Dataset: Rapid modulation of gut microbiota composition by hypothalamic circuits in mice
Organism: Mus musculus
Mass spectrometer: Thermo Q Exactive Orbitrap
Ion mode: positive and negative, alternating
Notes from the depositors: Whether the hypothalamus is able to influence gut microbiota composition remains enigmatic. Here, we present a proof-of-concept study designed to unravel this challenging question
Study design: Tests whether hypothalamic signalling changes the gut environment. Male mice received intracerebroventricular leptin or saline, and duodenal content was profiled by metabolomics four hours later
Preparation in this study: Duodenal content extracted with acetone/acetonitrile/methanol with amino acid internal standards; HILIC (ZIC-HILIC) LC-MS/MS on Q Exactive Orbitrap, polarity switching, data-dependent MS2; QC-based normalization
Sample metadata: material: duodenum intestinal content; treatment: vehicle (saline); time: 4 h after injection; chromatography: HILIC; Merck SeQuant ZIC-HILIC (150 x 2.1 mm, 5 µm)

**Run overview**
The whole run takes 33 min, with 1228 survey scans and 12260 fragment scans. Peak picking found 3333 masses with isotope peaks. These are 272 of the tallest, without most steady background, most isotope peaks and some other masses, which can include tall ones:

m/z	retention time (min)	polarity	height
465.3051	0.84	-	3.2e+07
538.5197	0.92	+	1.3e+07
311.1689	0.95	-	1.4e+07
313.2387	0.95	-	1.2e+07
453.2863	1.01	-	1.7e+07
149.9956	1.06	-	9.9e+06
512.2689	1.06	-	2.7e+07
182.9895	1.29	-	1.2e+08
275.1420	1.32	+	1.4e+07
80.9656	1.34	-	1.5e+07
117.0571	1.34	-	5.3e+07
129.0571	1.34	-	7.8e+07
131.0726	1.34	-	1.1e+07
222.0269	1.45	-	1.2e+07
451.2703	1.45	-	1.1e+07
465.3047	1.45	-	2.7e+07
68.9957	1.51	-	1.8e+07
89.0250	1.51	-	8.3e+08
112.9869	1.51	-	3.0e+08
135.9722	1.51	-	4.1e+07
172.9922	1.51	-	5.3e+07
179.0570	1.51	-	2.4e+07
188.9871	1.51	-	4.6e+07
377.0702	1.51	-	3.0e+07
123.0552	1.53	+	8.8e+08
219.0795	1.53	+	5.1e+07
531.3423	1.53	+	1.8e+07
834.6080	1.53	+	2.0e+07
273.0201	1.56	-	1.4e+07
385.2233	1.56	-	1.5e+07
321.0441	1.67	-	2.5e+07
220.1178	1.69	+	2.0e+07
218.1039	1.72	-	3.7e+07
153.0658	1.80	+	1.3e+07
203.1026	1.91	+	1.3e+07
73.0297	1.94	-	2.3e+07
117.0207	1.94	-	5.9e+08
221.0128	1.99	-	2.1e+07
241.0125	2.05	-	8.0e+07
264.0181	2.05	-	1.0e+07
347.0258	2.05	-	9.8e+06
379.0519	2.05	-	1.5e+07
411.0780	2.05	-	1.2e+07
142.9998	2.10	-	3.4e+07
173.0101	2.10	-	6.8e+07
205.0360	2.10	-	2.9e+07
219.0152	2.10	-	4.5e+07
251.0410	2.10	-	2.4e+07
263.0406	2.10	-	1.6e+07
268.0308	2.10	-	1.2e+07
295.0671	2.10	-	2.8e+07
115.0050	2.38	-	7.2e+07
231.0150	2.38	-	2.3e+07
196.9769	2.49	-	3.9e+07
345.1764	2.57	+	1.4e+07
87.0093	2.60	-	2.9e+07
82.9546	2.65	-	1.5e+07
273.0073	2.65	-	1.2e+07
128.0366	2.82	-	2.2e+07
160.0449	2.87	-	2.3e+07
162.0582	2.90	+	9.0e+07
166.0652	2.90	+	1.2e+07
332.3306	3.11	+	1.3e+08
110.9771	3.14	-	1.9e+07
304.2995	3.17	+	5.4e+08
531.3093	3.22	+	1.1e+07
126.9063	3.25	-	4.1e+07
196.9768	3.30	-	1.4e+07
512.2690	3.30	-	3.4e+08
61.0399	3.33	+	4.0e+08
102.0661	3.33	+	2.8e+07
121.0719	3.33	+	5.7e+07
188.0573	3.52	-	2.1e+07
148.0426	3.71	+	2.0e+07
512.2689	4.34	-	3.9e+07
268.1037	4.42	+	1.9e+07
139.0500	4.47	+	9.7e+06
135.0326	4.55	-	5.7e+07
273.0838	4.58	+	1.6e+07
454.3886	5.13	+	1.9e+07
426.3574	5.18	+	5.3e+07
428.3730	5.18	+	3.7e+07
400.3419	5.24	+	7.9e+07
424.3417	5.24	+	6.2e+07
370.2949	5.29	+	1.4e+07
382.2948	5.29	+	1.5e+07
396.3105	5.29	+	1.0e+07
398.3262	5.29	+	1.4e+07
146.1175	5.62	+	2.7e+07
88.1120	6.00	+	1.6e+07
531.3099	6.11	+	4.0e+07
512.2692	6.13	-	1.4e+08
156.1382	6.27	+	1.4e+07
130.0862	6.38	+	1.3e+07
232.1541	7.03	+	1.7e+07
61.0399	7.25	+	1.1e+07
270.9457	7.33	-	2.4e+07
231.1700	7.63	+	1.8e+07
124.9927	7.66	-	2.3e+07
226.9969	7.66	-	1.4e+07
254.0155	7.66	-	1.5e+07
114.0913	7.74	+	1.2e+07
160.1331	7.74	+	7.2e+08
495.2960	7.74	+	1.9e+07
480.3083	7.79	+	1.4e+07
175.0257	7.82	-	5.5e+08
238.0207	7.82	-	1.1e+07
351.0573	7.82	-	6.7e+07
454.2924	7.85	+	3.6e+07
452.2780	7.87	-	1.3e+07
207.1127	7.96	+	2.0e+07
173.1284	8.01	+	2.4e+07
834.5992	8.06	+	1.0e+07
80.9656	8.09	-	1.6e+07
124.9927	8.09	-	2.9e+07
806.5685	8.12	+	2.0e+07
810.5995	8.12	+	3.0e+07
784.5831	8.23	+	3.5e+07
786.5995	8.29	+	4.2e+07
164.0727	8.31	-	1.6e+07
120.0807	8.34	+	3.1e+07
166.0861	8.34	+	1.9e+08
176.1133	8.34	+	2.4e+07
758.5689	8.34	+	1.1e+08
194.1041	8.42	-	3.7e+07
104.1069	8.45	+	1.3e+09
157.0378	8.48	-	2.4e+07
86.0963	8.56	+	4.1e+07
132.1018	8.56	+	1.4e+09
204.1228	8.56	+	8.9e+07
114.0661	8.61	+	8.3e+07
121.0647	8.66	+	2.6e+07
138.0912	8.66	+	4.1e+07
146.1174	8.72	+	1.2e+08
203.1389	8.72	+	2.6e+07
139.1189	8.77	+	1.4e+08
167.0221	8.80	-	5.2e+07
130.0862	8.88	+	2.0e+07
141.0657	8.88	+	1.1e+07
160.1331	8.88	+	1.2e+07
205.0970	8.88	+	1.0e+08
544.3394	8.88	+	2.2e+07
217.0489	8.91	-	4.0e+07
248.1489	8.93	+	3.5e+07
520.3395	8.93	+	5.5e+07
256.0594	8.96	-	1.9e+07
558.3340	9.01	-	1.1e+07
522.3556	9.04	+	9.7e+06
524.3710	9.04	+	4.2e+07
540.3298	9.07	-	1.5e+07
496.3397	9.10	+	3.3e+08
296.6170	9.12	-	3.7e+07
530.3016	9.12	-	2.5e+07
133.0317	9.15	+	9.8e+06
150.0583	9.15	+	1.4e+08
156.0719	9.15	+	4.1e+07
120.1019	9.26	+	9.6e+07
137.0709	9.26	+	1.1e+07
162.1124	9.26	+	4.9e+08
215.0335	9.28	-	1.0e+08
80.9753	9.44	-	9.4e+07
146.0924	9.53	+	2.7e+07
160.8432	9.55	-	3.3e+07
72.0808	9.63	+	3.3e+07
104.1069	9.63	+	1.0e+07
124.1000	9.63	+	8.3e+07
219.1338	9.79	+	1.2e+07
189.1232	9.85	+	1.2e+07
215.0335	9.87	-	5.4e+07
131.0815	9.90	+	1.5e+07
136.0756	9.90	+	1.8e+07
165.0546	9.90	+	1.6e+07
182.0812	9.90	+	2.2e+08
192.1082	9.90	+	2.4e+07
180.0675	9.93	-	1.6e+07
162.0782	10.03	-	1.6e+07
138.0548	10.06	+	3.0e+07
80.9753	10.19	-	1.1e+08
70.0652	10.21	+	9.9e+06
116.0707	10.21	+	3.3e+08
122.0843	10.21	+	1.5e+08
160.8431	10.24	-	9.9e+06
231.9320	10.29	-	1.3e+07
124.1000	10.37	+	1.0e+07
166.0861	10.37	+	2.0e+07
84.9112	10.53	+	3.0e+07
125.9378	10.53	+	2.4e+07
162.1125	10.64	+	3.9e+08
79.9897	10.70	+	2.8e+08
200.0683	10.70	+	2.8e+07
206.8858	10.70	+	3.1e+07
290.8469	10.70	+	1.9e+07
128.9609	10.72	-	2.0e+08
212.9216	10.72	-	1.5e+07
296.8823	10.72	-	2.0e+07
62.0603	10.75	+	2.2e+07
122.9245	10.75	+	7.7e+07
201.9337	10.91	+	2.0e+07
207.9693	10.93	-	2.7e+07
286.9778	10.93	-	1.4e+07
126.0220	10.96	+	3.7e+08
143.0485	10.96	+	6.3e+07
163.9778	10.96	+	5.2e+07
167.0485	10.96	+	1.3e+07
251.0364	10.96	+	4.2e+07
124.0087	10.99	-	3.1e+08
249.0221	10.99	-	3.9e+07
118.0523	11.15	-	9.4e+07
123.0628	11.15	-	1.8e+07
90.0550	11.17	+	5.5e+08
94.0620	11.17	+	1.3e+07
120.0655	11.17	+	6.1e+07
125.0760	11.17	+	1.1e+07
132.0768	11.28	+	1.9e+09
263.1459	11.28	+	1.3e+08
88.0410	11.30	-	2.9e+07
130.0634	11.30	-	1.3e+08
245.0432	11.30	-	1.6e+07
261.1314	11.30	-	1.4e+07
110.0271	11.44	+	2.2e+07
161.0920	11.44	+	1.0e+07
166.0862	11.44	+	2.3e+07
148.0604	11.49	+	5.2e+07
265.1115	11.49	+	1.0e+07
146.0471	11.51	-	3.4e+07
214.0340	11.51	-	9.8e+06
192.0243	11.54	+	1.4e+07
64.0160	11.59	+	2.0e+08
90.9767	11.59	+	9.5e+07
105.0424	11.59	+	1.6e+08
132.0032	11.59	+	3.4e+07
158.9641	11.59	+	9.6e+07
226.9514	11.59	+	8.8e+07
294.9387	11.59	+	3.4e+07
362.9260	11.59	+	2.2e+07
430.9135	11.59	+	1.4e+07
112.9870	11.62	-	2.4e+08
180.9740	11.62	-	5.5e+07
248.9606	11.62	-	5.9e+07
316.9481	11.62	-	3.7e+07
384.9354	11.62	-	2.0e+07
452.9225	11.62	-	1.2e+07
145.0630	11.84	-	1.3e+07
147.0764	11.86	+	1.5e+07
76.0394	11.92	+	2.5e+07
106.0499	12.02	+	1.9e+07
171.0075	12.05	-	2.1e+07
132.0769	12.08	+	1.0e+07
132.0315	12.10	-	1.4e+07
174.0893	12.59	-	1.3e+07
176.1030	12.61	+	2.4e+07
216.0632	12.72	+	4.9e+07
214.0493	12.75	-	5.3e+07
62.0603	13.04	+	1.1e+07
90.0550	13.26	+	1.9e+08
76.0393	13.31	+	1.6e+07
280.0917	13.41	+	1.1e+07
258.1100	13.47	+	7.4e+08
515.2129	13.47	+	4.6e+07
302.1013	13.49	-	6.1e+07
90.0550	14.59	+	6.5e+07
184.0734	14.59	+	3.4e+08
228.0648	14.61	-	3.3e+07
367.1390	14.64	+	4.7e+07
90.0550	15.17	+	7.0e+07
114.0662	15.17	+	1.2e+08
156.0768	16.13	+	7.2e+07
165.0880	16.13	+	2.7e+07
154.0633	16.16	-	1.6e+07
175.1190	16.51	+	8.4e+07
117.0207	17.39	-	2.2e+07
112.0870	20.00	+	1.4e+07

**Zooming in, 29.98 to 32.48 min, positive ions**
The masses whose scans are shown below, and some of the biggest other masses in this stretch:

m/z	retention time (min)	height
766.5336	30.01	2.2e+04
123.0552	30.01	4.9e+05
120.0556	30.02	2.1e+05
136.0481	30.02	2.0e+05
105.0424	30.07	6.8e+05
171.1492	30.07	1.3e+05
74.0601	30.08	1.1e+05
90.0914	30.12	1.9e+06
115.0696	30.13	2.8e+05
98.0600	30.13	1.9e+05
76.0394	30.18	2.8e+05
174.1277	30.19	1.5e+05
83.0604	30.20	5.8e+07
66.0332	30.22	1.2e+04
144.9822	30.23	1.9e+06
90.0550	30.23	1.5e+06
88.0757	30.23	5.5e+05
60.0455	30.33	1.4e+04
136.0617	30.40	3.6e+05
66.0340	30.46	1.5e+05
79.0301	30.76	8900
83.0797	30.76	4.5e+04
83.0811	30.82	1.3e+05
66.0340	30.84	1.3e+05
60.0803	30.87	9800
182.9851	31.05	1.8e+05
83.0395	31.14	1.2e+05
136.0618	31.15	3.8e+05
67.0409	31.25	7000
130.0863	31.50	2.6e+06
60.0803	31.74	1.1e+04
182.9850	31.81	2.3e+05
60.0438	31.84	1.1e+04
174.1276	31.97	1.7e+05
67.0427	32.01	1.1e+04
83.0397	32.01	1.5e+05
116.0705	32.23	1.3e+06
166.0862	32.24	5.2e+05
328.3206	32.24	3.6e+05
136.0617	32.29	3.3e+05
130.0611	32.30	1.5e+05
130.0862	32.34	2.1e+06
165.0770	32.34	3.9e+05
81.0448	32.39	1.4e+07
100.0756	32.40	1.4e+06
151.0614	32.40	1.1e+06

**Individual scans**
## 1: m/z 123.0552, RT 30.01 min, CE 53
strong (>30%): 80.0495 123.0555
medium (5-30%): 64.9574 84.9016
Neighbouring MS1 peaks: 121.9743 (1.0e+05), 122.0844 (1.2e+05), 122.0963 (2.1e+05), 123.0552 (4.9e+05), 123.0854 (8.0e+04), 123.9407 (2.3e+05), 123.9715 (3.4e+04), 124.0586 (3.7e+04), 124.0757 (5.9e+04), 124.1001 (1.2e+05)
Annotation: C6H7N2O+; most likely C6H6N2O as [M+H]+. No structure assigned. Confidence 0.80.
Fragment ions:
  m/z 80.0495 C5H6N+ (HNCO lost)
  m/z 123.0555 C6H7N2O+ (precursor)
Chance of each structure for C6H6N2O [M+H]+:
  Nicotinamide, NC(=O)c1cccnc1 (0.47)
  Isonicotinamide, NC(=O)c1ccncc1 (0.20)
  4H-pyrrolo[1,2-e][1,2,5]oxadiazine, C1=NOc2cccn2C1 (0.08)
  not listed (0.25)

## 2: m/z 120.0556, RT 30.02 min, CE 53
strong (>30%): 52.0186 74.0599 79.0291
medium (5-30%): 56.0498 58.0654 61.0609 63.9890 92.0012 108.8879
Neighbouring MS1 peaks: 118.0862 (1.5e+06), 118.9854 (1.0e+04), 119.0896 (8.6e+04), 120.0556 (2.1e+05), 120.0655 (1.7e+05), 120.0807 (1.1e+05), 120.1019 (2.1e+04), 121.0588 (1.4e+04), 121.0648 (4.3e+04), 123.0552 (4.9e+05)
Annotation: Composition C6H6N3+; not identified further. This scan alone may not settle the call. Confidence 0.95. The spectrum may be mixed.
Fragment ions:
  m/z 52.0186 C3H2N+ (C3H4N2 lost)
  m/z 79.0291 C4H3N2+ (C2H3N lost)

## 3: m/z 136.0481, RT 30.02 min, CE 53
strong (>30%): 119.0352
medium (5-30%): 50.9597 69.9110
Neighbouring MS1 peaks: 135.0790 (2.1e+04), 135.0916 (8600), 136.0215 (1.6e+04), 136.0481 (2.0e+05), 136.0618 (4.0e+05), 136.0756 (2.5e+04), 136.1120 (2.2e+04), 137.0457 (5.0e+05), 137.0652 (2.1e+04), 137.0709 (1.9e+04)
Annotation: Composition C4H7N3NaO+; not identified further. Another ion of the same compound would help confirm this. The spectrum may be mixed.

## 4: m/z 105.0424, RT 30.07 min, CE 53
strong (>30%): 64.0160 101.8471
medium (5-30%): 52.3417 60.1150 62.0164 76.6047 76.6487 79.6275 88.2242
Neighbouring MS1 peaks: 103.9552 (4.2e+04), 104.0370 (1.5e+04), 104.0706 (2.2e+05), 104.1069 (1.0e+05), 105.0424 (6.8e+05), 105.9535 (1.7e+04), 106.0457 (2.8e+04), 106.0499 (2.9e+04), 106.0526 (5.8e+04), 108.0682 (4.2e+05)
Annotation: Composition C4H6N2Na+; not identified further. Another ion of the same compound would help confirm this. Much of the strong signal is not assigned to this ion.

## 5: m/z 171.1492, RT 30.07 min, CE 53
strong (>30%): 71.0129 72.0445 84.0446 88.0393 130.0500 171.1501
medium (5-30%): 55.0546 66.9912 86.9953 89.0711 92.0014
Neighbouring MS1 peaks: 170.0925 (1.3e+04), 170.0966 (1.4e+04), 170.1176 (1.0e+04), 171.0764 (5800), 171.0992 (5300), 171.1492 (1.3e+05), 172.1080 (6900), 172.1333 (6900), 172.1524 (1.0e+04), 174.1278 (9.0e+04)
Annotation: C9H19N2O+; most likely C9H18N2O as [M+H]+. No structure assigned. Much of the strong signal is not assigned to this ion.

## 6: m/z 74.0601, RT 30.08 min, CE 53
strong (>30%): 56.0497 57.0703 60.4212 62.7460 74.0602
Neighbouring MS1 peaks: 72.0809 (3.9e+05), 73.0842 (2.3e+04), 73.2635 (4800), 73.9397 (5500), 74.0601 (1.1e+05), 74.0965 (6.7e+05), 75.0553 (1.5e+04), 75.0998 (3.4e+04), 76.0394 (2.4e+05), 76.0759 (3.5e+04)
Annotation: Composition C3H8NO+; not identified further. This scan alone may not settle the call. The spectrum may be mixed.

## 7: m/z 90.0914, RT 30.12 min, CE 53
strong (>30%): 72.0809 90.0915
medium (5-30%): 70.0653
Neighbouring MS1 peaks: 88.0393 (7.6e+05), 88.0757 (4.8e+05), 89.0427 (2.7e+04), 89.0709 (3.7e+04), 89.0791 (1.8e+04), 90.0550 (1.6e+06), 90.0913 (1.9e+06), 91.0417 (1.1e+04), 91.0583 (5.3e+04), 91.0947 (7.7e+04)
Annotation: [M+H]+ of C4H11NO, probably Dimethylethanolamine, CN(C)CCO. Confidence 0.77. Class: Organonitrogen compounds.
Fragment ions:
  m/z 72.0809 C4H10N+ (H2O lost)
  m/z 90.0915 C4H12NO+ (precursor)
Chance of each structure for C4H11NO [M+H]+:
  Dimethylethanolamine, CN(C)CCO (0.77)
  not listed (0.23)

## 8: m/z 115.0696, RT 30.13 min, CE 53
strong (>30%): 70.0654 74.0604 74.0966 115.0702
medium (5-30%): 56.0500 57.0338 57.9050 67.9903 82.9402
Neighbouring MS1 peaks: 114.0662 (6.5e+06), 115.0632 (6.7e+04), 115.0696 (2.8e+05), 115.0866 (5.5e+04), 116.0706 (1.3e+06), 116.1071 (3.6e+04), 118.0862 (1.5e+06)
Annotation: Best ion formula, uncertain: C4H8N3O+. The selected precursor is its M+1 isotope peak.

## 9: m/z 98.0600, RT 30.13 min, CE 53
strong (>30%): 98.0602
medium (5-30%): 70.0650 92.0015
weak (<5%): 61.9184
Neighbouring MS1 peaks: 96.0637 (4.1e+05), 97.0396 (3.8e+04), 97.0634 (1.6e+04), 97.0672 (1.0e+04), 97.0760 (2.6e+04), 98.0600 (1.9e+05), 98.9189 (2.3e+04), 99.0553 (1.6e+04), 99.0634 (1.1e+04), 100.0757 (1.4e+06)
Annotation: Composition C5H8NO+; not identified further.

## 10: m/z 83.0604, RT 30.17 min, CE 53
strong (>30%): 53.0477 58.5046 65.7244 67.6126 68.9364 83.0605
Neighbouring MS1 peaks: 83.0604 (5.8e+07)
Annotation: Composition C4H7N2+; not identified further. This scan alone may not settle the call. Much of the strong signal is not assigned to this ion.

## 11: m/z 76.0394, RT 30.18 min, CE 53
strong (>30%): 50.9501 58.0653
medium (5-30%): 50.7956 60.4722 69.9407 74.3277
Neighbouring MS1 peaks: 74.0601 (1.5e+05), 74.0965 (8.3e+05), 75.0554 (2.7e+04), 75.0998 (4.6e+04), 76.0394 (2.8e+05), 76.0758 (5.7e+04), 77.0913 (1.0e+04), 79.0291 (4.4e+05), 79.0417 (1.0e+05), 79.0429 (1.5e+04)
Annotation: Best ion formula, uncertain: C2H6NO2+. Much of the strong signal is not assigned to this ion.

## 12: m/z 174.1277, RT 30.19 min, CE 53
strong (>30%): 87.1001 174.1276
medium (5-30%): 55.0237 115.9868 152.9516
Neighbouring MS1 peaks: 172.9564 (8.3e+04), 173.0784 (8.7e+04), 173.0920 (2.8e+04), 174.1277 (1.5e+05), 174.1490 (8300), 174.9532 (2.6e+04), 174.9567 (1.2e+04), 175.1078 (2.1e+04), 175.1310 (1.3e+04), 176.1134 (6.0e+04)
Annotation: Best ion formula, uncertain: C12H16N+.

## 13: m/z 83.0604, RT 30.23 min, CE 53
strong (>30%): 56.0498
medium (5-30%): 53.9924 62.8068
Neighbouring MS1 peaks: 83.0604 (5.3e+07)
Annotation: C4H7N2+; most likely C4H6N2 as [M+H]+. No structure assigned. This scan alone may not settle the call. Confidence 0.71.
Fragment ions:
  m/z 56.0498 C3H6N+ (HCN lost)
Chance of each structure for C4H6N2 [M+H]+:
  Fomepizole, Cc1cn[nH]c1 (0.33)
  1-Methylimidazole, Cn1ccnc1 (0.06)
  not listed (0.61)

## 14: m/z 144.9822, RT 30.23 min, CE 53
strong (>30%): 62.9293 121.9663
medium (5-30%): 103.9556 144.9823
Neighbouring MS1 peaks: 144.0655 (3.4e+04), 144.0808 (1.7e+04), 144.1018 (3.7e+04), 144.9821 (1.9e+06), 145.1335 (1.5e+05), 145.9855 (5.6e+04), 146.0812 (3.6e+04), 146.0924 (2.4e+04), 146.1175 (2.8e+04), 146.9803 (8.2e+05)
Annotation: Reads as inorganic or metal-containing ion. Confidence 0.80.

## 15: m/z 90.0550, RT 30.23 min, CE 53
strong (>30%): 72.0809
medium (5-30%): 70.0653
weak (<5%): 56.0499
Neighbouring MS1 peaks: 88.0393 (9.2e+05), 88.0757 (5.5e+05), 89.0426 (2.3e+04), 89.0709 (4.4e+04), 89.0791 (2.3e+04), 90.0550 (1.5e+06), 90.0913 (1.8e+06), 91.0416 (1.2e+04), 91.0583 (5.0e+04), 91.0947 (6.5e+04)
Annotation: Composition C3H8NO2+; not identified further. Much of the strong signal is not assigned to this ion. The spectrum may be mixed.

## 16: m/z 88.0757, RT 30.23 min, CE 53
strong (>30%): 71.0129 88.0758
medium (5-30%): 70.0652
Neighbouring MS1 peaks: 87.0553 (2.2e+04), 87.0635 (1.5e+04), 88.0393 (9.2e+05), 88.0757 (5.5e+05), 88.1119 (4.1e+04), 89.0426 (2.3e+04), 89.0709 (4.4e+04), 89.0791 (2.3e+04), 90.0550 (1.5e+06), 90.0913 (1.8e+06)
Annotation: Best ion formula, uncertain: C4H10NO+. This scan alone may not settle the call. Much of the strong signal is not assigned to this ion. The spectrum may be mixed.

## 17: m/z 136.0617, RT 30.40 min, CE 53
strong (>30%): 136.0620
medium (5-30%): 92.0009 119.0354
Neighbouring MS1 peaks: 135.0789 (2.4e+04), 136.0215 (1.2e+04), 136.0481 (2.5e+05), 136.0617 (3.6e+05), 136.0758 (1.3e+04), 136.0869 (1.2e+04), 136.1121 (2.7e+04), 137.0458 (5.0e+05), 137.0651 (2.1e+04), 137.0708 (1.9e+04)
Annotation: Composition C5H6N5+; not identified further. This scan alone may not settle the call. Confidence 0.98.
Fragment ions:
  m/z 119.0354 C5H3N4+ (NH3 lost)
  m/z 136.0620 C5H6N5+ (precursor)

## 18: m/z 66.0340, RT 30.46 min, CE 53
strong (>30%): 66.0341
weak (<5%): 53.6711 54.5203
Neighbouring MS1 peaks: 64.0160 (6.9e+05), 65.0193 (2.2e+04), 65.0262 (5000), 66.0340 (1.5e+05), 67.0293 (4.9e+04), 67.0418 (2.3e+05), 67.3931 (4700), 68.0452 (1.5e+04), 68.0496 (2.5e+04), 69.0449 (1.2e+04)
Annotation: Best ion formula, uncertain: C4H4N+. Another ion of the same compound would help confirm this.

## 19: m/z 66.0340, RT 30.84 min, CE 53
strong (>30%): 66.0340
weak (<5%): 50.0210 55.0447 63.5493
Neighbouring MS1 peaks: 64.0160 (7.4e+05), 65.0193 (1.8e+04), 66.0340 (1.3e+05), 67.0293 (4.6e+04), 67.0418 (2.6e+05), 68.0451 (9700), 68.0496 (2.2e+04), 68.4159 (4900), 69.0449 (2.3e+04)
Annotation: Best ion formula, uncertain: C4H4N+. Another ion of the same compound would help confirm this.

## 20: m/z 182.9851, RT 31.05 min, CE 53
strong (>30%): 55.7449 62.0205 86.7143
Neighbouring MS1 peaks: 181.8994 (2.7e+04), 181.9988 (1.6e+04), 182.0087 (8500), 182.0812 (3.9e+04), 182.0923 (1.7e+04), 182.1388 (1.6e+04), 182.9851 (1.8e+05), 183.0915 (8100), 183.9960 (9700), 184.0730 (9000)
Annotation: Reads as inorganic or metal-containing ion. This scan alone may not settle the call. Confidence 0.78.

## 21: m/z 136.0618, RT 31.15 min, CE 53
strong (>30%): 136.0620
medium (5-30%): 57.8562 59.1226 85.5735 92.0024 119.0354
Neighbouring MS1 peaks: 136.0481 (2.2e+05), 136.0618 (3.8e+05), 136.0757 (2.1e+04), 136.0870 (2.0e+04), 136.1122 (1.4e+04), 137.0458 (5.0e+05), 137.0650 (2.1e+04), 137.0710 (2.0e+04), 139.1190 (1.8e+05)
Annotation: Composition C5H6N5+; not identified further. This scan alone may not settle the call.

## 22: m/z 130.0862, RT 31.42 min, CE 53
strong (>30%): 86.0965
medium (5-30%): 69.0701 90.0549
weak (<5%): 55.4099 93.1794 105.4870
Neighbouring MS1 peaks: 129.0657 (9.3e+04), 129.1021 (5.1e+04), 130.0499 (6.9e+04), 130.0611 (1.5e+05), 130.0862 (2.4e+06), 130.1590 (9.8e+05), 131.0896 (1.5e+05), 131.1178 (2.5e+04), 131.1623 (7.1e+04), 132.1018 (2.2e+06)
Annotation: Composition C6H12NO2+; not identified further. Confidence 1.00.
Fragment ions:
  m/z 69.0701 C5H9+ (CH3NO2 lost)
  m/z 86.0965 C5H12N+ (CO2 lost)
  m/z 90.0549 C3H8NO2+ (C3H4 lost)

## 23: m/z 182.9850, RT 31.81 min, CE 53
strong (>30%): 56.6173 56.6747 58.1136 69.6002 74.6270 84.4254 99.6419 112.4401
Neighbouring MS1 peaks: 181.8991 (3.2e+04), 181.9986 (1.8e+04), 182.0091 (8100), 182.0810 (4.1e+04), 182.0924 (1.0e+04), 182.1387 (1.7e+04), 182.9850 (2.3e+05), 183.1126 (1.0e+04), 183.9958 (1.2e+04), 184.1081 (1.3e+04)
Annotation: Reads as inorganic or metal-containing ion. This scan alone may not settle the call. Confidence 0.78.

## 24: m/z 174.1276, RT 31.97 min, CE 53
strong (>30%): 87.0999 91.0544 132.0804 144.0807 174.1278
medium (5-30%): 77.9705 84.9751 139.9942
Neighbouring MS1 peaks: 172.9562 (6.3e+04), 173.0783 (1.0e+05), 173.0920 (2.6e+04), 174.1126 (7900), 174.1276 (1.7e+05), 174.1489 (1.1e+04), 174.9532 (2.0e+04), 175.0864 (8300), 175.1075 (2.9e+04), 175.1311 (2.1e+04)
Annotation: Composition C12H16N+; not identified further. This scan alone may not settle the call. Confidence 0.94.
Fragment ions:
  m/z 91.0544 C7H7+ (C5H9N lost)
  m/z 132.0804 C9H10N+ (C3H6 lost)
  m/z 144.0807 C10H10N+ (C2H6 lost)
  m/z 174.1278 C12H16N+ (precursor)
Chance of each structure for C12H17NO [M+H-H2O]+:
  Pentedrone, CCCC(NC)C(=O)c1ccccc1 (0.11)
  not listed (0.89)

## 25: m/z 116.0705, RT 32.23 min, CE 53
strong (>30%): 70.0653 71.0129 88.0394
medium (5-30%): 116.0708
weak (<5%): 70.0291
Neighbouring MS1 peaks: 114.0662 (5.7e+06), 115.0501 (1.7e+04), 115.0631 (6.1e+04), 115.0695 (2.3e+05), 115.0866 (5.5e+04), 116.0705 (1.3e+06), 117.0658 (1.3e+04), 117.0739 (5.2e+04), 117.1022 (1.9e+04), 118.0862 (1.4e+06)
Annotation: C5H10NO2+; most likely C5H9NO2 as [M+H]+. No structure assigned. Confidence 0.97.
Fragment ions:
  m/z 70.0291 C3H4NO+ (C2H6O lost)
  m/z 70.0653 C4H8N+ (CH2O2 lost)
  m/z 71.0129 C3H3O2+ (C2H7N lost)
  m/z 88.0394 C3H6NO2+ (C2H4 lost)
  m/z 116.0708 C5H10NO2+ (precursor)

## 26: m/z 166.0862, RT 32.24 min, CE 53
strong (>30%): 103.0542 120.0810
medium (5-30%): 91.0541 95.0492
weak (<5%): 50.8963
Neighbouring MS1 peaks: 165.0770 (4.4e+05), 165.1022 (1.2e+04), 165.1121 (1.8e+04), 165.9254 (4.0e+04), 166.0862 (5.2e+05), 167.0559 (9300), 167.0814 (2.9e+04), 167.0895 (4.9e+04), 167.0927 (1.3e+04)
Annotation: C9H11NO2, seen as [M+H]+; assigned to Phenylalanine, NC(Cc1ccccc1)C(=O)O. Confidence 0.95. Class: Carboxylic acids and derivatives.
Fragment ions:
  m/z 91.0541 C7H7+ benzyl/tropylium
  m/z 95.0492 C6H7O+ (C3H5NO lost)
  m/z 103.0542 C8H7+ (CH5NO2 lost)
  m/z 120.0810 C8H10N+ phenylalanine immonium
Chance of each structure for C9H11NO2 [M+H]+:
  Phenylalanine, NC(Cc1ccccc1)C(=O)O (0.95)
  not listed (0.05)

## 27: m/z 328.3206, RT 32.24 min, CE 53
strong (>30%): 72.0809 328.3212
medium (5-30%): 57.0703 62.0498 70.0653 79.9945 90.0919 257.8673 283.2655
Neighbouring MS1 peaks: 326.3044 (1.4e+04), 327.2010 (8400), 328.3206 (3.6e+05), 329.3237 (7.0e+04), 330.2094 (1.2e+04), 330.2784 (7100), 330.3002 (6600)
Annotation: C20H42NO2+; most likely C20H41NO2 as [M+H]+. No structure assigned. Confidence 0.97. Class: Fatty Acyls.
Fragment ions:
  m/z 57.0703 C4H9+
  m/z 70.0653 C4H8N+
  m/z 72.0809 C4H10N+
  m/z 90.0919 C4H12NO+
  m/z 328.3212 C20H42NO2+ (precursor)
Chance of each structure for C20H41NO2 [M+H]+:
  2-(dimethylamino)ethyl hexadecanoate, CCCCCCCCCCCCCCCC(=O)OCCN(C)C (0.16)
  1-(dimethylamino)ethyl hexadecanoate, CCCCCCCCCCCCCCCC(=O)OC(C)N(C)C (0.09)
  not listed (0.75)

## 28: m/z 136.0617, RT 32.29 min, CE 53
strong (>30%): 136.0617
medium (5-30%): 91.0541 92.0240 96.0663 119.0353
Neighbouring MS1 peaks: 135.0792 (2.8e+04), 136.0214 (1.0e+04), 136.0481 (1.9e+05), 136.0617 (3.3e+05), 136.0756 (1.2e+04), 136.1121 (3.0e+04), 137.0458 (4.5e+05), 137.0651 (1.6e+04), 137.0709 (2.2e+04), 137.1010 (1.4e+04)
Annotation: Composition C5H6N5+; not identified further. Confidence 1.00. Class: Imidazopyrimidines.
Fragment ions:
  m/z 92.0240 C4H2N3+ (CH4N2 lost)
  m/z 119.0353 C5H3N4+ (NH3 lost)
  m/z 136.0617 C5H6N5+ (precursor)

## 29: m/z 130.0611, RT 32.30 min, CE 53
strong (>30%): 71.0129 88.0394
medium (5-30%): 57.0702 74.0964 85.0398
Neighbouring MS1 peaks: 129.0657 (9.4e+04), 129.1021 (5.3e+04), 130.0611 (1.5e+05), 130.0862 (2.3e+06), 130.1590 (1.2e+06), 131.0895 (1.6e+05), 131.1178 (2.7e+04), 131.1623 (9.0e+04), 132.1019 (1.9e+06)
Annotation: C4H8N3O2+; most likely C4H7N3O2 as [M+H]+. No structure assigned. Confidence 0.98.
Fragment ions:
  m/z 71.0129 C3H3O2+ (CH5N3 lost)
  m/z 85.0398 C3H5N2O+ (CH3NO lost)
  m/z 88.0394 C3H6NO2+ (CH2N2 lost)

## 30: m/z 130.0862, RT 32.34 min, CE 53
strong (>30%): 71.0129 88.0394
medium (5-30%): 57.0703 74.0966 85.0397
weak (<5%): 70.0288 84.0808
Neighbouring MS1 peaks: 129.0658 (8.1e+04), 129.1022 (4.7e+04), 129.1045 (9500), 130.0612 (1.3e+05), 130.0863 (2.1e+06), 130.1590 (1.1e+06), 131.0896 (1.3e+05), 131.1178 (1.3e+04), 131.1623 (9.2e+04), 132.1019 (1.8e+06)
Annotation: C6H12NO2+; most likely C6H11NO2 as [M+H]+. No structure assigned. Confidence 0.95.
Fragment ions:
  m/z 57.0703 C4H9+ (C2H3NO2 lost)
  m/z 71.0129 C3H3O2+ (C3H9N lost)
  m/z 74.0966 C4H12N+ (C2O2 lost)
  m/z 88.0394 C3H6NO2+ (C3H6 lost)
Chance of each structure for C6H11NO2 [M+H]+:
  CC(C)NC(=O)C=CO (in silico) (0.09)
  3-propoxyprop-2-enamide, CCCOC=CC(N)=O (0.03)
  3-hydroxy-N-propylprop-2-enamide, CCCNC(=O)C=CO (0.03)
  not listed (0.85)

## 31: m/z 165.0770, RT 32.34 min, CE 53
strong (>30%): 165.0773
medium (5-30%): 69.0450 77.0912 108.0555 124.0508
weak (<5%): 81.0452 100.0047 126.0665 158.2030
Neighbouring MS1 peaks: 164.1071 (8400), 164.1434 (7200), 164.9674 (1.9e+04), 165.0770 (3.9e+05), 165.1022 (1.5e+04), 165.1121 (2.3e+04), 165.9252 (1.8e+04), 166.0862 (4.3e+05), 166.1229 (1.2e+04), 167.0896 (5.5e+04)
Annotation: Composition C7H9N4O+; not identified further. Confidence 1.00. Class: Imidazopyrimidines.
Fragment ions:
  m/z 69.0450 C3H5N2+ (C4H4N2O lost)
  m/z 81.0452 C4H5N2+ (C3H4N2O lost)
  m/z 108.0555 C5H6N3+ (C2H3NO lost)
  m/z 124.0508 C5H6N3O+ (C2H3N lost)
  m/z 126.0665 C5H8N3O+ (C2HN lost)
  m/z 165.0773 C7H9N4O+ (precursor)

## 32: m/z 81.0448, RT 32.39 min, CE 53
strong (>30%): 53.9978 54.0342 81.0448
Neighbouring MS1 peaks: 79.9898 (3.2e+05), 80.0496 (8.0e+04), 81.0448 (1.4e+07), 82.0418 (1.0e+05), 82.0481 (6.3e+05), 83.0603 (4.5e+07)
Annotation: C4H5N2+; most likely C4H4N2 as [M+H]+. No structure assigned. Confidence 0.90.
Fragment ions:
  m/z 54.0342 C3H4N+ (HCN lost)
  m/z 81.0448 C4H5N2+ (precursor)

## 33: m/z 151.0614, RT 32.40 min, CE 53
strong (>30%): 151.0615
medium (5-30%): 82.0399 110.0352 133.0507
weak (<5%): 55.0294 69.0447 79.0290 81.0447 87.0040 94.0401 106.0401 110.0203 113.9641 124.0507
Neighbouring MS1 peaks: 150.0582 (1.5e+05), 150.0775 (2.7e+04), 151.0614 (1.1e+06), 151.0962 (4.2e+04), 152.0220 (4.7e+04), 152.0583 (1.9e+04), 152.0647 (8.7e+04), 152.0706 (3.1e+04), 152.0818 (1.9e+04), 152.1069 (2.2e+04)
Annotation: Composition C6H7N4O+; not identified further. Confidence 1.00. Class: Imidazopyrimidines.
Fragment ions:
  m/z 55.0294 C2H3N2+ (C4H4N2O lost)
  m/z 69.0447 C3H5N2+ (C3H2N2O lost)
  m/z 79.0290 C4H3N2+ (C2H4N2O lost)
  m/z 81.0447 C4H5N2+ (C2H2N2O lost)
  m/z 82.0399 C3H4N3+ (C3H3NO lost)
  m/z 94.0401 C4H4N3+ (C2H3NO lost)
  m/z 106.0401 C5H4N3+ (CH3NO lost)
  m/z 110.0352 C4H4N3O+ (C2H3N lost)
  m/z 124.0507 C5H6N3O+ (HCN lost)
  m/z 133.0507 C6H5N4+ (H2O lost)
  m/z 151.0615 C6H7N4O+ (precursor)

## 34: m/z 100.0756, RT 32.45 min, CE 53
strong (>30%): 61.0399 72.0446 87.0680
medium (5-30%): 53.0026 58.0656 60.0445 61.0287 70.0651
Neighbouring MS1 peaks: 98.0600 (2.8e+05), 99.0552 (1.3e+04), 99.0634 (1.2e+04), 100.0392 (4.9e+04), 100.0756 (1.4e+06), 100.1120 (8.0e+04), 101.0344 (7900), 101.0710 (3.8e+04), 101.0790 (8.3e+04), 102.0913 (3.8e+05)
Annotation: Composition C5H10NO+; not identified further. Confidence 0.90.
Fragment ions:
  m/z 53.0026 C3HO+
  m/z 58.0656 C3H8N+ (C2H2O lost)
  m/z 60.0445 C2H6NO+ (C3H4 lost)
  m/z 70.0651 C4H8N+ (CH2O lost)
  m/z 72.0446 C3H6NO+ (C2H4 lost)

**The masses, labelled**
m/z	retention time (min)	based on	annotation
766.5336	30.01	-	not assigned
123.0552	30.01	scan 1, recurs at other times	probably C6H6N2O [M+H]+ (perhaps background, or a peak's tail)
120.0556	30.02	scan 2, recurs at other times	probably C6H6N3+ (the spectrum may be mixed) (perhaps background, or a peak's tail)
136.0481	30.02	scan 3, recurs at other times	probably C4H7N3NaO+ (the spectrum may be mixed) (perhaps background, or a peak's tail)
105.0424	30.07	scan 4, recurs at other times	probably C4H6N2Na+ (the spectrum may be mixed) (perhaps background, or a peak's tail)
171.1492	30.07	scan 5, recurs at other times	probably C9H18N2O [M+H]+ (the spectrum may be mixed) (perhaps background, or a peak's tail)
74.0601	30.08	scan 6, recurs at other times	probably C3H8NO+ (the spectrum may be mixed) (perhaps background, or a peak's tail)
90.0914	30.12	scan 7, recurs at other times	likely Dimethylethanolamine, C4H11NO [M+H]+ (perhaps background, or a peak's tail)
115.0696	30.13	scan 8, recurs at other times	perhaps an isotope peak of C4H8N3O+ (perhaps background, or a peak's tail)
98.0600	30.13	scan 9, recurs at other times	probably C5H8NO+ (perhaps background, or a peak's tail)
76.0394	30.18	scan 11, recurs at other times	tentatively C2H6NO2+ (the spectrum may be mixed) (perhaps background, or a peak's tail)
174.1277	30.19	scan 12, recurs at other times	tentatively C12H16N+ (perhaps background, or a peak's tail)
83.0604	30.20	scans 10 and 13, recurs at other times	probably C4H6N2 [M+H]+ (perhaps background, or a peak's tail)
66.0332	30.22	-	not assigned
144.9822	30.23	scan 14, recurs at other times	probably an inorganic or metal-containing ion (perhaps background, or a peak's tail)
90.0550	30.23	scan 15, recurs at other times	probably C3H8NO2+ (the spectrum may be mixed) (perhaps background, or a peak's tail)
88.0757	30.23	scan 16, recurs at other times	tentatively C4H10NO+ (the spectrum may be mixed) (perhaps background, or a peak's tail)
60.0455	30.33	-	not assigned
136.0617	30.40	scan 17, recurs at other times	probably C5H6N5+ (perhaps background, or a peak's tail)
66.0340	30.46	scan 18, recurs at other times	tentatively C4H4N+ (perhaps background, or a peak's tail)
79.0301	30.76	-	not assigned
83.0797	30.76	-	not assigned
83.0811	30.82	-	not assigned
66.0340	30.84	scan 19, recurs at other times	tentatively C4H4N+ (perhaps background, or a peak's tail)
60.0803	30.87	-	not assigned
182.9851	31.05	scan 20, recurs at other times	probably an inorganic or metal-containing ion (perhaps background, or a peak's tail)
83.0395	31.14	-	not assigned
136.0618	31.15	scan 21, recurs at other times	probably C5H6N5+ (perhaps background, or a peak's tail)
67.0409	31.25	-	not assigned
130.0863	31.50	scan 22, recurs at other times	C6H12NO2+ (perhaps background, or a peak's tail)
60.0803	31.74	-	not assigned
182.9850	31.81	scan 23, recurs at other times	probably an inorganic or metal-containing ion (perhaps background, or a peak's tail)
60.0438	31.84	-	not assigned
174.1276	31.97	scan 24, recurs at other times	probably C12H16N+ (perhaps background, or a peak's tail)
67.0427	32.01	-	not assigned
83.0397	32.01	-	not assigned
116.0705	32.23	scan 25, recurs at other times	probably C5H9NO2 [M+H]+ (perhaps background, or a peak's tail)
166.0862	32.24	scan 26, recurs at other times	Phenylalanine, C9H11NO2 [M+H]+ (perhaps background, or a peak's tail)
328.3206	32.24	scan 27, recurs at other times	probably C20H41NO2 [M+H]+ (perhaps background, or a peak's tail)
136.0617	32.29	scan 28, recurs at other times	C5H6N5+ (perhaps background, or a peak's tail)
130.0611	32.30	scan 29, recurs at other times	probably C4H7N3O2 [M+H]+ (perhaps background, or a peak's tail)
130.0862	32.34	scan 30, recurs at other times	probably C6H11NO2 [M+H]+ (perhaps background, or a peak's tail)
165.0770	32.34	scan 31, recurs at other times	C7H9N4O+ (perhaps background, or a peak's tail)
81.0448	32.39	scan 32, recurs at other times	probably C4H4N2 [M+H]+ (perhaps background, or a peak's tail)
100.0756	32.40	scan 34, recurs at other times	C5H10NO+ (perhaps background, or a peak's tail)
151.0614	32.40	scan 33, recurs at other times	C6H7N4O+ (perhaps background, or a peak's tail)